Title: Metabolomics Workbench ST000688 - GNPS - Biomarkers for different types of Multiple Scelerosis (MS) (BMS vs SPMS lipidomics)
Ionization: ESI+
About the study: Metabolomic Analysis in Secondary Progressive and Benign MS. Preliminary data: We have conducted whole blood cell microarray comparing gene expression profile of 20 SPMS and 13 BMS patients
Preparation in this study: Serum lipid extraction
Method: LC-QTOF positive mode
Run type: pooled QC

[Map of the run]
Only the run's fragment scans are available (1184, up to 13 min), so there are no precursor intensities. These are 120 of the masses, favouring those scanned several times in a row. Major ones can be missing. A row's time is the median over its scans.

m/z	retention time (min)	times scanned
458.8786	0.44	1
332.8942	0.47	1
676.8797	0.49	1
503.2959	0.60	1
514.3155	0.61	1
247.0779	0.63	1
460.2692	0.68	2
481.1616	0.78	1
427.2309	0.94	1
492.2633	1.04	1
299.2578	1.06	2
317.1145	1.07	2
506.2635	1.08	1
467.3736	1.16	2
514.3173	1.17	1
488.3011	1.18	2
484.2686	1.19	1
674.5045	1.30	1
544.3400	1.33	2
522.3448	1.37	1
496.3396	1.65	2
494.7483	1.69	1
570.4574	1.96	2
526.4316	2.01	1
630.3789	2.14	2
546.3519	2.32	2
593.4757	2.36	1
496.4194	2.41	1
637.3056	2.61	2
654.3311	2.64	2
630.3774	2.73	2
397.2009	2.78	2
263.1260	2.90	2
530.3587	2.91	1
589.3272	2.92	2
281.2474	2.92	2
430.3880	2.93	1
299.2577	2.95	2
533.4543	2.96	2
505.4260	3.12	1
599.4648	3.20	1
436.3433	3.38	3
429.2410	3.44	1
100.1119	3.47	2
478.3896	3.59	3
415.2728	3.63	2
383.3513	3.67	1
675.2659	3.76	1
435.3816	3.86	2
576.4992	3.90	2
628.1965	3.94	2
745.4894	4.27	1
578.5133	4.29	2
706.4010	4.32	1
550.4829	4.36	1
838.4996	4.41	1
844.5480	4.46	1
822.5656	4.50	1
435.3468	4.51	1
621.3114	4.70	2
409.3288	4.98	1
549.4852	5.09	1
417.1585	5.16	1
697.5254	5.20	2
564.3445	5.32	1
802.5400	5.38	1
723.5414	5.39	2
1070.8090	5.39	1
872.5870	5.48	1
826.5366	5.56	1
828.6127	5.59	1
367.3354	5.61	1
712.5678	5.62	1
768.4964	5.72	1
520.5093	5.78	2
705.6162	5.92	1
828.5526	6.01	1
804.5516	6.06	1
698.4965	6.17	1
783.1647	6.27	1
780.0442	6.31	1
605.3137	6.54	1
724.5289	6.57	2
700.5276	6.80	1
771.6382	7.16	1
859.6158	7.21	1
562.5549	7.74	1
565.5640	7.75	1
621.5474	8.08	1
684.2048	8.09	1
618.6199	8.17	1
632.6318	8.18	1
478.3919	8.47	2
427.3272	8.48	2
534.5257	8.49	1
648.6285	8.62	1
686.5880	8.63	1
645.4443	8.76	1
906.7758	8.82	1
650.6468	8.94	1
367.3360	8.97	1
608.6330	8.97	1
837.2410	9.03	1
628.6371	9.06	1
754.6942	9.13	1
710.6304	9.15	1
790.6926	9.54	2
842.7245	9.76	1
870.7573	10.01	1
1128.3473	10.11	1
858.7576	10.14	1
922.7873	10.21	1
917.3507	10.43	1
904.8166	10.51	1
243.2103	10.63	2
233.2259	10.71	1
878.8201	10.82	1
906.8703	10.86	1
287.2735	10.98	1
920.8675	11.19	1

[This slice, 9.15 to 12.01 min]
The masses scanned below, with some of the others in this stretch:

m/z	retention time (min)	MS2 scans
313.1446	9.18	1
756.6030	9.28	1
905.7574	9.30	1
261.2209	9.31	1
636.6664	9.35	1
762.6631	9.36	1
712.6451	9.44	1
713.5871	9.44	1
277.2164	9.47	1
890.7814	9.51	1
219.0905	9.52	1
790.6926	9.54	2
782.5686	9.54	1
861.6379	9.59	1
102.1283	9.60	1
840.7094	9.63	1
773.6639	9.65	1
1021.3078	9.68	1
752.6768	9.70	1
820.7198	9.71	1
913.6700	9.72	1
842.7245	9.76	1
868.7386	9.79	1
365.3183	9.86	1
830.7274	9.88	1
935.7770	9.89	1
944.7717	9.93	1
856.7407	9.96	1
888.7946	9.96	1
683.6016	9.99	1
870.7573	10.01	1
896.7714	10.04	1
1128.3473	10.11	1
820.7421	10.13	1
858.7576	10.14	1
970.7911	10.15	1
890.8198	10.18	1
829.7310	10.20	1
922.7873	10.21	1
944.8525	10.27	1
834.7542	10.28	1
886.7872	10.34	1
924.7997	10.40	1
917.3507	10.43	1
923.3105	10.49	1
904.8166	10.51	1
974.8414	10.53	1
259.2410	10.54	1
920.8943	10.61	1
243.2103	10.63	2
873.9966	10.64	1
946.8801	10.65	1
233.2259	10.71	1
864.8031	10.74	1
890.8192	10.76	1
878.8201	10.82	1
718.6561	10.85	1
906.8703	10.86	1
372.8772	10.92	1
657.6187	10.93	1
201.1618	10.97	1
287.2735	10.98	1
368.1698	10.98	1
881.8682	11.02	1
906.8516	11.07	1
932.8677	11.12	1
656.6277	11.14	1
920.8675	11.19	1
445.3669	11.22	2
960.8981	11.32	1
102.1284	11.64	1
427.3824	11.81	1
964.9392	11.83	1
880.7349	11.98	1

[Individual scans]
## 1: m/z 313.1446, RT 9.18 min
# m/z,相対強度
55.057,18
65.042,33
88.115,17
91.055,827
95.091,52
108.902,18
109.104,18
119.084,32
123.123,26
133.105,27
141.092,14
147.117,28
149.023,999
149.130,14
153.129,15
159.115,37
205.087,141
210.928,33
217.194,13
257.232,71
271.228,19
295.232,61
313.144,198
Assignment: Likely Benzyl butyl phthalate, CCCCOC(=O)c1ccccc1C(=O)OCc1ccccc1 or a close isomer (C19H20O4, [M+H]+). Confidence 0.82. Likely class: Benzene and substituted derivatives. This scan alone may not settle the call.
Fragment ions:
91.055 C7H7+
149.023 C8H5O3+ (loss of C11H16O)
313.144 C19H21O4+ (precursor)

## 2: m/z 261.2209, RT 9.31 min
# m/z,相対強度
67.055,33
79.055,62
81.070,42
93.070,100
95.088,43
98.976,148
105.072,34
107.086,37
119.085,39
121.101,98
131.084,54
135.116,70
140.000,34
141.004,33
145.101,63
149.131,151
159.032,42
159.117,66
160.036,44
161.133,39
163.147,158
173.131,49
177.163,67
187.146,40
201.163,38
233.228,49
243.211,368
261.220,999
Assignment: Tentative composition C18H29O+. Confidence 0.86.
Fragment ions:
67.055 C5H7+ (loss of C13H22O)
79.055 C6H7+ (loss of C12H22O)
81.070 C6H9+ (loss of C12H20O)
93.070 C7H9+ (loss of C11H20O)
107.086 C8H11+ (loss of C10H18O)
119.085 C9H11+ (loss of C9H18O)
121.101 C9H13+ (loss of C9H16O)
131.084 C10H11+ (loss of C8H18O)
135.116 C10H15+ (loss of C8H14O)
145.101 C11H13+ (loss of C7H16O)
149.131 C11H17+ (loss of C7H12O)
159.117 C12H15+ (loss of C6H14O)
161.133 C12H17+ (loss of C6H12O)
163.147 C12H19+ (loss of C6H10O)
173.131 C13H17+ (loss of C5H12O)
177.163 C13H21+ (loss of C5H8O)
187.146 C14H19+ (loss of C4H10O)
201.163 C15H21+ (loss of C3H8O)
243.211 C18H27+ (loss of H2O)
261.220 C18H29O+ (precursor)

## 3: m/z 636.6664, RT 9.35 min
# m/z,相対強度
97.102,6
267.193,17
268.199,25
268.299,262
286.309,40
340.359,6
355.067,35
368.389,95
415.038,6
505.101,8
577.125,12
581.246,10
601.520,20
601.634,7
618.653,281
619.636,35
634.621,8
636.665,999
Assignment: Tentatively N-[(2S,3R)-3-hydroxyoctadecan-2-yl]tetracosanamide, CCCCCCCCCCCCCCCCCCCCCCCC(=O)NC(C)C(O)CCCCCCCCCCCCCCC or a related isomer (C42H85NO2, [M+H]+). Confidence 0.52.
Fragment ions:
268.299 C18H38N+
286.309 C18H40NO+
368.389 C24H50NO+
618.653 C42H84NO+ (loss of H2O)
619.636 C42H83O2+ (loss of NH3)
636.665 C42H86NO2+ (precursor)

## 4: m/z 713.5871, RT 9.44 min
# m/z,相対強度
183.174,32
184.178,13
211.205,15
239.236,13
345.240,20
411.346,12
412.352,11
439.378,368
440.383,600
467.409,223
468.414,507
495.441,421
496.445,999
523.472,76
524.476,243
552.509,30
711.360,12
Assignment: Tentative composition C47H78NaO3+. Another ion of the same compound would help confirm this. Some main peaks are unassigned, so the spectrum may be mixed.

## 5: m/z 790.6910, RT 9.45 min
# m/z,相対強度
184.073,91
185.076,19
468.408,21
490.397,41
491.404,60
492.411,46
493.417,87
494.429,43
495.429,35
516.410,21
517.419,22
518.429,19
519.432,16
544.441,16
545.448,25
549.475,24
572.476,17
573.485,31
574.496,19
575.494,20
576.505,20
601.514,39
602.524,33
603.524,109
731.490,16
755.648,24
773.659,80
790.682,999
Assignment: Mass differences fit NH3 to 773.659, H2O + NH3 to 755.648.

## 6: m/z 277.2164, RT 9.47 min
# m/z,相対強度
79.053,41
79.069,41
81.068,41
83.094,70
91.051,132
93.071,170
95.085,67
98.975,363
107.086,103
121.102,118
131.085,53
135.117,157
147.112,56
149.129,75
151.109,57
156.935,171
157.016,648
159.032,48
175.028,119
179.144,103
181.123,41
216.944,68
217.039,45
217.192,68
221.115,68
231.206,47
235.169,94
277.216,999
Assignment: Tentative composition C18H29O2+.

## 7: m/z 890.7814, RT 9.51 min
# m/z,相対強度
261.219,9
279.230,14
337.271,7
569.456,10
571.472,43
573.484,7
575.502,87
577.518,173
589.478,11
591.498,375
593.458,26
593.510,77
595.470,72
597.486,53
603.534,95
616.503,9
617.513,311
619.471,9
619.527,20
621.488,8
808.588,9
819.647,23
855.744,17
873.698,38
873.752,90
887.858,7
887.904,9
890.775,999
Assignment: Tentative composition C55H104NO7+.
Fragment ions:
575.502 C37H67O4+
577.518 C37H69O4+
591.498 C37H67O5+
593.510 C37H69O5+
603.534 C39H71O4+
617.513 C39H69O5+
619.527 C39H71O5+
855.744 C55H99O6+ (loss of H2O + NH3)
873.752 C55H101O7+ (loss of NH3)
890.775 C55H104NO7+ (precursor)

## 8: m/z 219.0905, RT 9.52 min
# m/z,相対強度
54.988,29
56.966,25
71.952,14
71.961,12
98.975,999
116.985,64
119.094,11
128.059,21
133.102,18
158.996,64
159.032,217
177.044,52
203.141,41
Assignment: Likely metal adduct ion. Confidence 0.71.

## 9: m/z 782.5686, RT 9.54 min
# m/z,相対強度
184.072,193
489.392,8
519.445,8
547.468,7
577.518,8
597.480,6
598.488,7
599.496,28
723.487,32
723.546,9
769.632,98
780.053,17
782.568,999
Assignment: Composition C42H82NNaO8P+; not identified further. Confidence 0.90. Likely class: Glycerophospholipids. This scan alone may not settle the call.
Fragment ions:
723.487 C39H73NaO8P+ (loss of C3H9N)
782.568 C42H82NNaO8P+ (precursor)

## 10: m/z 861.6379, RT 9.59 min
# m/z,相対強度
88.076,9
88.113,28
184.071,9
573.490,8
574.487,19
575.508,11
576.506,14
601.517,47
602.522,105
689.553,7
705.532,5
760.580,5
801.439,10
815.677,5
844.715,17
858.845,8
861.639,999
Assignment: Low-mass fragments fit 88.113 C5H14N+, 88.076 C4H10NO+.

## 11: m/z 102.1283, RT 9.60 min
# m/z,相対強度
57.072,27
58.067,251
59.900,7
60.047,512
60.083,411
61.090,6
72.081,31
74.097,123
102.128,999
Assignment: Tentative composition C6H16N+.

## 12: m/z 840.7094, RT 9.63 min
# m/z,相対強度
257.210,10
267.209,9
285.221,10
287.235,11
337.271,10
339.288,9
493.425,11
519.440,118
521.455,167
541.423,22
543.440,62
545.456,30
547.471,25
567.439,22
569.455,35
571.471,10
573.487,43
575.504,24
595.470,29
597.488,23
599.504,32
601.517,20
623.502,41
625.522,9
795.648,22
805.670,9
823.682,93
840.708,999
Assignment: Level 3: TG 50:6 | C53H90O6 | [M+NH4]+.
Fragment ions:
257.210 C15H29O3+
267.209 C20H27+
285.221 C20H29O+
287.235 C20H31O+
337.271 C21H37O3+
339.288 C21H39O3+
493.425 C31H57O4+
519.440 C33H59O4+
521.455 C33H61O4+
541.423 C35H57O4+
543.440 C35H59O4+
545.456 C35H61O4+
547.471 C35H63O4+
567.439 C37H59O4+
569.455 C37H61O4+
571.471 C37H63O4+
573.487 C37H65O4+
575.504 C37H67O4+
595.470 C39H63O4+
597.488 C39H65O4+
599.504 C39H67O4+
601.517 C39H69O4+
623.502 C41H67O4+
625.522 C41H69O4+
795.648 C51H87O6+ (loss of C2H7N)
805.670 C53H89O5+ (loss of H2O + NH3)
823.682 C53H91O6+ (loss of NH3)
840.708 C53H94NO6+ (precursor)

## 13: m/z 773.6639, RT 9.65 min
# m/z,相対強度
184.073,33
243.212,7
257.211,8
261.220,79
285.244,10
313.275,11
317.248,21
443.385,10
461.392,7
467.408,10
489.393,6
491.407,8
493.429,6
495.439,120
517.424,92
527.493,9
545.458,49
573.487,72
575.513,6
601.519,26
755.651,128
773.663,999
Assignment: Ion C49H89O6+, likely [M+H]+ of C49H88O6; structure open. Confidence 0.99. Likely class: Glycerolipids.
Fragment ions:
257.211 C15H29O3+
261.220 C18H29O+
313.275 C19H37O3+
317.248 C21H33O2+
443.385 C30H51O2+
467.408 C29H55O4+
489.393 C31H53O4+
491.407 C31H55O4+
495.439 C31H59O4+
517.424 C33H57O4+
545.458 C35H61O4+
573.487 C37H65O4+
601.519 C39H69O4+ (loss of C10H20O2)
755.651 C49H87O5+ (loss of H2O)
773.663 C49H89O6+ (precursor)

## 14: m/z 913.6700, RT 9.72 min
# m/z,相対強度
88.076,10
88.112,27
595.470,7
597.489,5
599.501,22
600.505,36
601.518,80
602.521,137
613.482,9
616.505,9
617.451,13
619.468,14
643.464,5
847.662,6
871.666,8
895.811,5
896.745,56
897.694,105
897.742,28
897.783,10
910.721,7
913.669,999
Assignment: Tentative composition C57H94KO6+.
Fragment ions:
599.501 C39H67O4+
601.518 C39H69O4+
643.464 C38H68KO5+
913.669 C57H94KO6+ (precursor)

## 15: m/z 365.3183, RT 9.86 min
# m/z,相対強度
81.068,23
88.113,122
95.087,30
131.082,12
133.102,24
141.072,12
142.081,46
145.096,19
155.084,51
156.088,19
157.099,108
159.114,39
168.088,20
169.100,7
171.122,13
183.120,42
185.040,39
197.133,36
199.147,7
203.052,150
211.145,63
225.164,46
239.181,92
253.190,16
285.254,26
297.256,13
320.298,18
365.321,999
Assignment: Low-mass fragments fit 145.096 C6H13N2O2+, 133.102 C10H13+, 88.113 C5H14N+.

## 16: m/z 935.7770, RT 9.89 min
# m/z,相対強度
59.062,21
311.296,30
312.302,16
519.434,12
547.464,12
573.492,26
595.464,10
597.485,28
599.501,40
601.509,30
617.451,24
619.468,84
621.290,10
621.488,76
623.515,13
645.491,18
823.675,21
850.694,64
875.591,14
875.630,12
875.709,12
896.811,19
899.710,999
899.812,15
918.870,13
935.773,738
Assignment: Tentative composition C59H103N2O6+. Another ion of the same compound would help confirm this.

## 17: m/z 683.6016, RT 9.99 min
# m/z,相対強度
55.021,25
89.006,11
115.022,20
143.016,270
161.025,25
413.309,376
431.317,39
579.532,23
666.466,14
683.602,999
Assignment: Tentatively octadecyl 3-(3-octadecoxy-3-oxopropyl)sulfanylpropanoate, CCCCCCCCCCCCCCCCCCOC(=O)CCSCCC(=O)OCCCCCCCCCCCCCCCCCC or a related isomer (C42H82O4S, [M+H]+). Confidence 0.61.
Fragment ions:
115.022 C5H7OS+
143.016 C6H7O2S+
161.025 C6H9O3S+
413.309 C24H45O3S+
431.317 C24H47O4S+
579.532 C37H71O4+ (loss of C5H12S)
683.602 C42H83O4S+ (precursor)

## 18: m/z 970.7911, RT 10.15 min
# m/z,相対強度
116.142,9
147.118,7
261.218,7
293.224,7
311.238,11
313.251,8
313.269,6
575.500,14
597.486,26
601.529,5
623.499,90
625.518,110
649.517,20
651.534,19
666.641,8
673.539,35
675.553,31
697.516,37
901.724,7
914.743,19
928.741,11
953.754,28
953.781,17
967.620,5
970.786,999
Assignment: Level 3: TG 60:11 | C63H100O6 | [M+NH4]+. Sum composition; the individual chains are not resolved.
Fragment ions:
116.142 C7H18N+
293.224 C22H29+
311.238 C22H31O+
313.251 C22H33O+
575.500 C37H67O4+
597.486 C39H65O4+
601.529 C43H69O+
623.499 C41H67O4+
625.518 C41H69O4+
649.517 C43H69O4+
651.534 C43H71O4+
666.641 C42H84NO4+
673.539 C42H73O6+
675.553 C42H75O6+
697.516 C47H69O4+
901.724 C59H97O6+ (loss of C4H7N)
928.741 C60H98NO6+ (loss of C3H6)
953.754 C63H101O6+ (loss of NH3)
970.786 C63H104NO6+ (precursor)

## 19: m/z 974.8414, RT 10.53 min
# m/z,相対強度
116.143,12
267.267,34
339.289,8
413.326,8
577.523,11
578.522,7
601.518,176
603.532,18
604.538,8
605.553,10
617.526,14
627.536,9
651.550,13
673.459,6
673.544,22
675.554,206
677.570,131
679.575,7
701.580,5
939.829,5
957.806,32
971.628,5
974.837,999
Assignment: Mass differences fit NH3 to 957.806. Low-mass fragments fit 116.143 C7H18N+.

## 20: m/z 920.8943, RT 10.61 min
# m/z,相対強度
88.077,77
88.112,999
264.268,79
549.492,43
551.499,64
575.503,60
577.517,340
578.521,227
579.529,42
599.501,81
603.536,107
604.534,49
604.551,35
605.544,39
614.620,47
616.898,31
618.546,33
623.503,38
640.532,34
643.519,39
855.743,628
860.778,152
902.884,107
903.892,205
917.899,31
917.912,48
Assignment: Mass differences fit H2O to 902.884. Low-mass fragments fit 88.112 C5H14N+.

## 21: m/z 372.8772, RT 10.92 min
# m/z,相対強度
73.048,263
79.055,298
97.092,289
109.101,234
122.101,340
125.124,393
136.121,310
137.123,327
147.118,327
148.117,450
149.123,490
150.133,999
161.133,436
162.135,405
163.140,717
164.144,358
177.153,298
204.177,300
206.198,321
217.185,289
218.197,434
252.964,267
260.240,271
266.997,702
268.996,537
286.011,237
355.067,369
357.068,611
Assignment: Low-mass fragments fit 161.133 C12H17+, 109.101 C8H13+, 79.055 C6H7+.

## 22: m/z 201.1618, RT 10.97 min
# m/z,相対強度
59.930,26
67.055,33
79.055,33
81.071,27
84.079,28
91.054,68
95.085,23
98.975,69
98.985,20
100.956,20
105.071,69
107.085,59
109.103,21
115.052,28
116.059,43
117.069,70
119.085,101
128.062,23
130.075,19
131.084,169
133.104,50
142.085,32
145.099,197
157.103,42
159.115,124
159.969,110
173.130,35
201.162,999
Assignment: Mass differences fit C2H4 to 173.130, C3H6 to 159.115, C4H8 to 145.099. Low-mass fragments fit 119.085 C9H11+, 117.069 C9H9+, 107.085 C8H11+, 95.085 C7H11+, 81.071 C6H9+, 79.055 C6H7+, 67.055 C5H7+.

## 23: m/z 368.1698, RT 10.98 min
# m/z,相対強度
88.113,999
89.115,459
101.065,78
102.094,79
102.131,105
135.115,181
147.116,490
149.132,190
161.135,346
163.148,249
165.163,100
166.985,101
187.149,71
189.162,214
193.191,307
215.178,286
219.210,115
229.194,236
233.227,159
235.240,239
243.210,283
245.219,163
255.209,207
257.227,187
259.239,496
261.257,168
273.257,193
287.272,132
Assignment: Low-mass fragments fit 163.148 C12H19+, 149.132 C11H17+, 147.116 C11H15+, 88.113 C5H14N+.

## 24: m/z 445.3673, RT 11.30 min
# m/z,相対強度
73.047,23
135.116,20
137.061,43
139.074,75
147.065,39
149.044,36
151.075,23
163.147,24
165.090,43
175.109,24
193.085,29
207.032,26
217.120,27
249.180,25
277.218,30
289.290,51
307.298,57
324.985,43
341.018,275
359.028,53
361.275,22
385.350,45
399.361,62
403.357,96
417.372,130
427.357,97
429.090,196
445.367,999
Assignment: Likely siloxane background ion. Confidence 0.95.

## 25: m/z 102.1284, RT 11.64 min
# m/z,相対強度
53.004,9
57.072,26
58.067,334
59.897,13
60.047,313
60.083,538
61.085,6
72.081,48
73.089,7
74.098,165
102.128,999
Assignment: Tentative composition C6H16N+. Some main peaks are unassigned, so the spectrum may be mixed.

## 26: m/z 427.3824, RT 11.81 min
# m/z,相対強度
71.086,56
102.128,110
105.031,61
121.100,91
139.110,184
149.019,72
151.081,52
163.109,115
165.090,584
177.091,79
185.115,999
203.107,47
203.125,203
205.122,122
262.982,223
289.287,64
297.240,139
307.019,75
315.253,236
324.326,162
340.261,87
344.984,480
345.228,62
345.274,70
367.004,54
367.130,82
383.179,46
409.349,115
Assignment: Composition C26H51O4+; not identified further. This scan alone may not settle the call.

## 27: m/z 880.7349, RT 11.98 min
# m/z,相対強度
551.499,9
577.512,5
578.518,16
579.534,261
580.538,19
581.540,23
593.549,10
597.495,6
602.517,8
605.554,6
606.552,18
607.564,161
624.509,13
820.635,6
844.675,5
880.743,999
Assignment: Tentative composition C56H98NO6+. Confidence 0.73.
Fragment ions:
579.534 C37H71O4+
607.564 C39H75O4+
880.743 C56H98NO6+ (precursor)

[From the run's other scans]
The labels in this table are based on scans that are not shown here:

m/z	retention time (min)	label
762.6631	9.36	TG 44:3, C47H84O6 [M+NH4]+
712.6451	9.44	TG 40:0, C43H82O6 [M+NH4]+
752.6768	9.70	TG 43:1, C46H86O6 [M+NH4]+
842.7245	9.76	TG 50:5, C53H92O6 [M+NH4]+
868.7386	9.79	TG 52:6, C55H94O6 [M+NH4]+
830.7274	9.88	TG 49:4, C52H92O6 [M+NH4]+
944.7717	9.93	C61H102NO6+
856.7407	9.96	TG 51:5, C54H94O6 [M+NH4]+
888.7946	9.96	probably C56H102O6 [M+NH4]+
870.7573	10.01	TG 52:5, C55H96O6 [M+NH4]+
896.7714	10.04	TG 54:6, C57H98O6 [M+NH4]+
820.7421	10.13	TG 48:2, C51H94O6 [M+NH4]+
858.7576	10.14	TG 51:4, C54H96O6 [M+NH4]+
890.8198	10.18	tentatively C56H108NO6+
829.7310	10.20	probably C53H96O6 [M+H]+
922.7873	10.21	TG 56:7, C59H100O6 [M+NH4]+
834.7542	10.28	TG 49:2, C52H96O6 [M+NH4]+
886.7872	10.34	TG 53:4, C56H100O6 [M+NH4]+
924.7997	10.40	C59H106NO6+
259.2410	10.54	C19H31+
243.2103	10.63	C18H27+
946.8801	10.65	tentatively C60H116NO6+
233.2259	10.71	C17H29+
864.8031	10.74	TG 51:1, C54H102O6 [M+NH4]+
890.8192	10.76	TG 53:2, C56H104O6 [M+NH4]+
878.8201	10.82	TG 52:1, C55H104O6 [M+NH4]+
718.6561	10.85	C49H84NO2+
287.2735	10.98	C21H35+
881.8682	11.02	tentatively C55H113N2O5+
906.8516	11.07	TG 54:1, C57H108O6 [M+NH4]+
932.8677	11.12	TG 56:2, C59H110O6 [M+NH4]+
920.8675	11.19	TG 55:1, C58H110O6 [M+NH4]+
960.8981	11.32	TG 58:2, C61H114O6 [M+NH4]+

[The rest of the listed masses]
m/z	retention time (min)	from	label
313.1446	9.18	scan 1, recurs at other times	likely Benzyl butyl phthalate or an isomer, C19H20O4 [M+H]+, usually a lab contaminant (perhaps background, or a peak's tail)
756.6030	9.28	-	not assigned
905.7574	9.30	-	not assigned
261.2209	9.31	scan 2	tentatively C18H29O+
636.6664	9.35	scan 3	tentatively N-[(2S,3R)-3-hydroxyoctadecan-2-yl]tetracosanamide or an isomer, C42H85NO2 [M+H]+
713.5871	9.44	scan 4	tentatively C47H78NaO3+ (the spectrum may be mixed)
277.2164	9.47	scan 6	tentatively C18H29O2+
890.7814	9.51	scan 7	tentatively C55H104NO7+
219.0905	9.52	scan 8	probably a metal adduct ion
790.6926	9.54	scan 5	not assigned
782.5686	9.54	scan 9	probably C42H82NNaO8P+
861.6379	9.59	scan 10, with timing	probably [M+K]+ of the molecule that gives 840.7094 (TG 50:6)
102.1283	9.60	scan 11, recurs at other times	tentatively C6H16N+ (perhaps background, or a peak's tail)
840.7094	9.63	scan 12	TG 50:6, C53H90O6 [M+NH4]+
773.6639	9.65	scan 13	probably C49H88O6 [M+H]+
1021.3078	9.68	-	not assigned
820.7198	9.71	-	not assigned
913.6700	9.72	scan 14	tentatively C57H94KO6+
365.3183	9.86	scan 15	not assigned
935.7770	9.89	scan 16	tentatively C59H103N2O6+
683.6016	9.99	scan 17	tentatively octadecyl 3-(3-octadecoxy-3-oxopropyl)sulfanylpropanoate or an isomer, C42H82O4S [M+H]+, usually a lab contaminant
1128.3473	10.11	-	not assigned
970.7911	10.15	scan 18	TG 60:11, C63H100O6 [M+NH4]+
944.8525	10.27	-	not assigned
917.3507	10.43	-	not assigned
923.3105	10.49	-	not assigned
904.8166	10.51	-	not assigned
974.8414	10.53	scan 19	not assigned
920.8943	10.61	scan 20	not assigned
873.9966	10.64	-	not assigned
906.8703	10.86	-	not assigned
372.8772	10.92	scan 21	not assigned
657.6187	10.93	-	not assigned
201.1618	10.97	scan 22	not assigned
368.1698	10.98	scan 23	not assigned
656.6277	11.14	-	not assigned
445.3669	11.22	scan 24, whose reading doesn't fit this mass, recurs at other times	not assigned (perhaps background, or a peak's tail)
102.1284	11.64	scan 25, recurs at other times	tentatively C6H16N+ (the spectrum may be mixed) (perhaps background, or a peak's tail)
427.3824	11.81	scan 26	probably C26H51O4+
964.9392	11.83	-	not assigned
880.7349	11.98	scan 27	tentatively C56H98NO6+

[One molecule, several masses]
- At 9.63 min, 2 masses probably come from one molecule, TG 50:6 (C53H90O6): 840.7094 [M+NH4]+ and 861.6379 [M+K]+.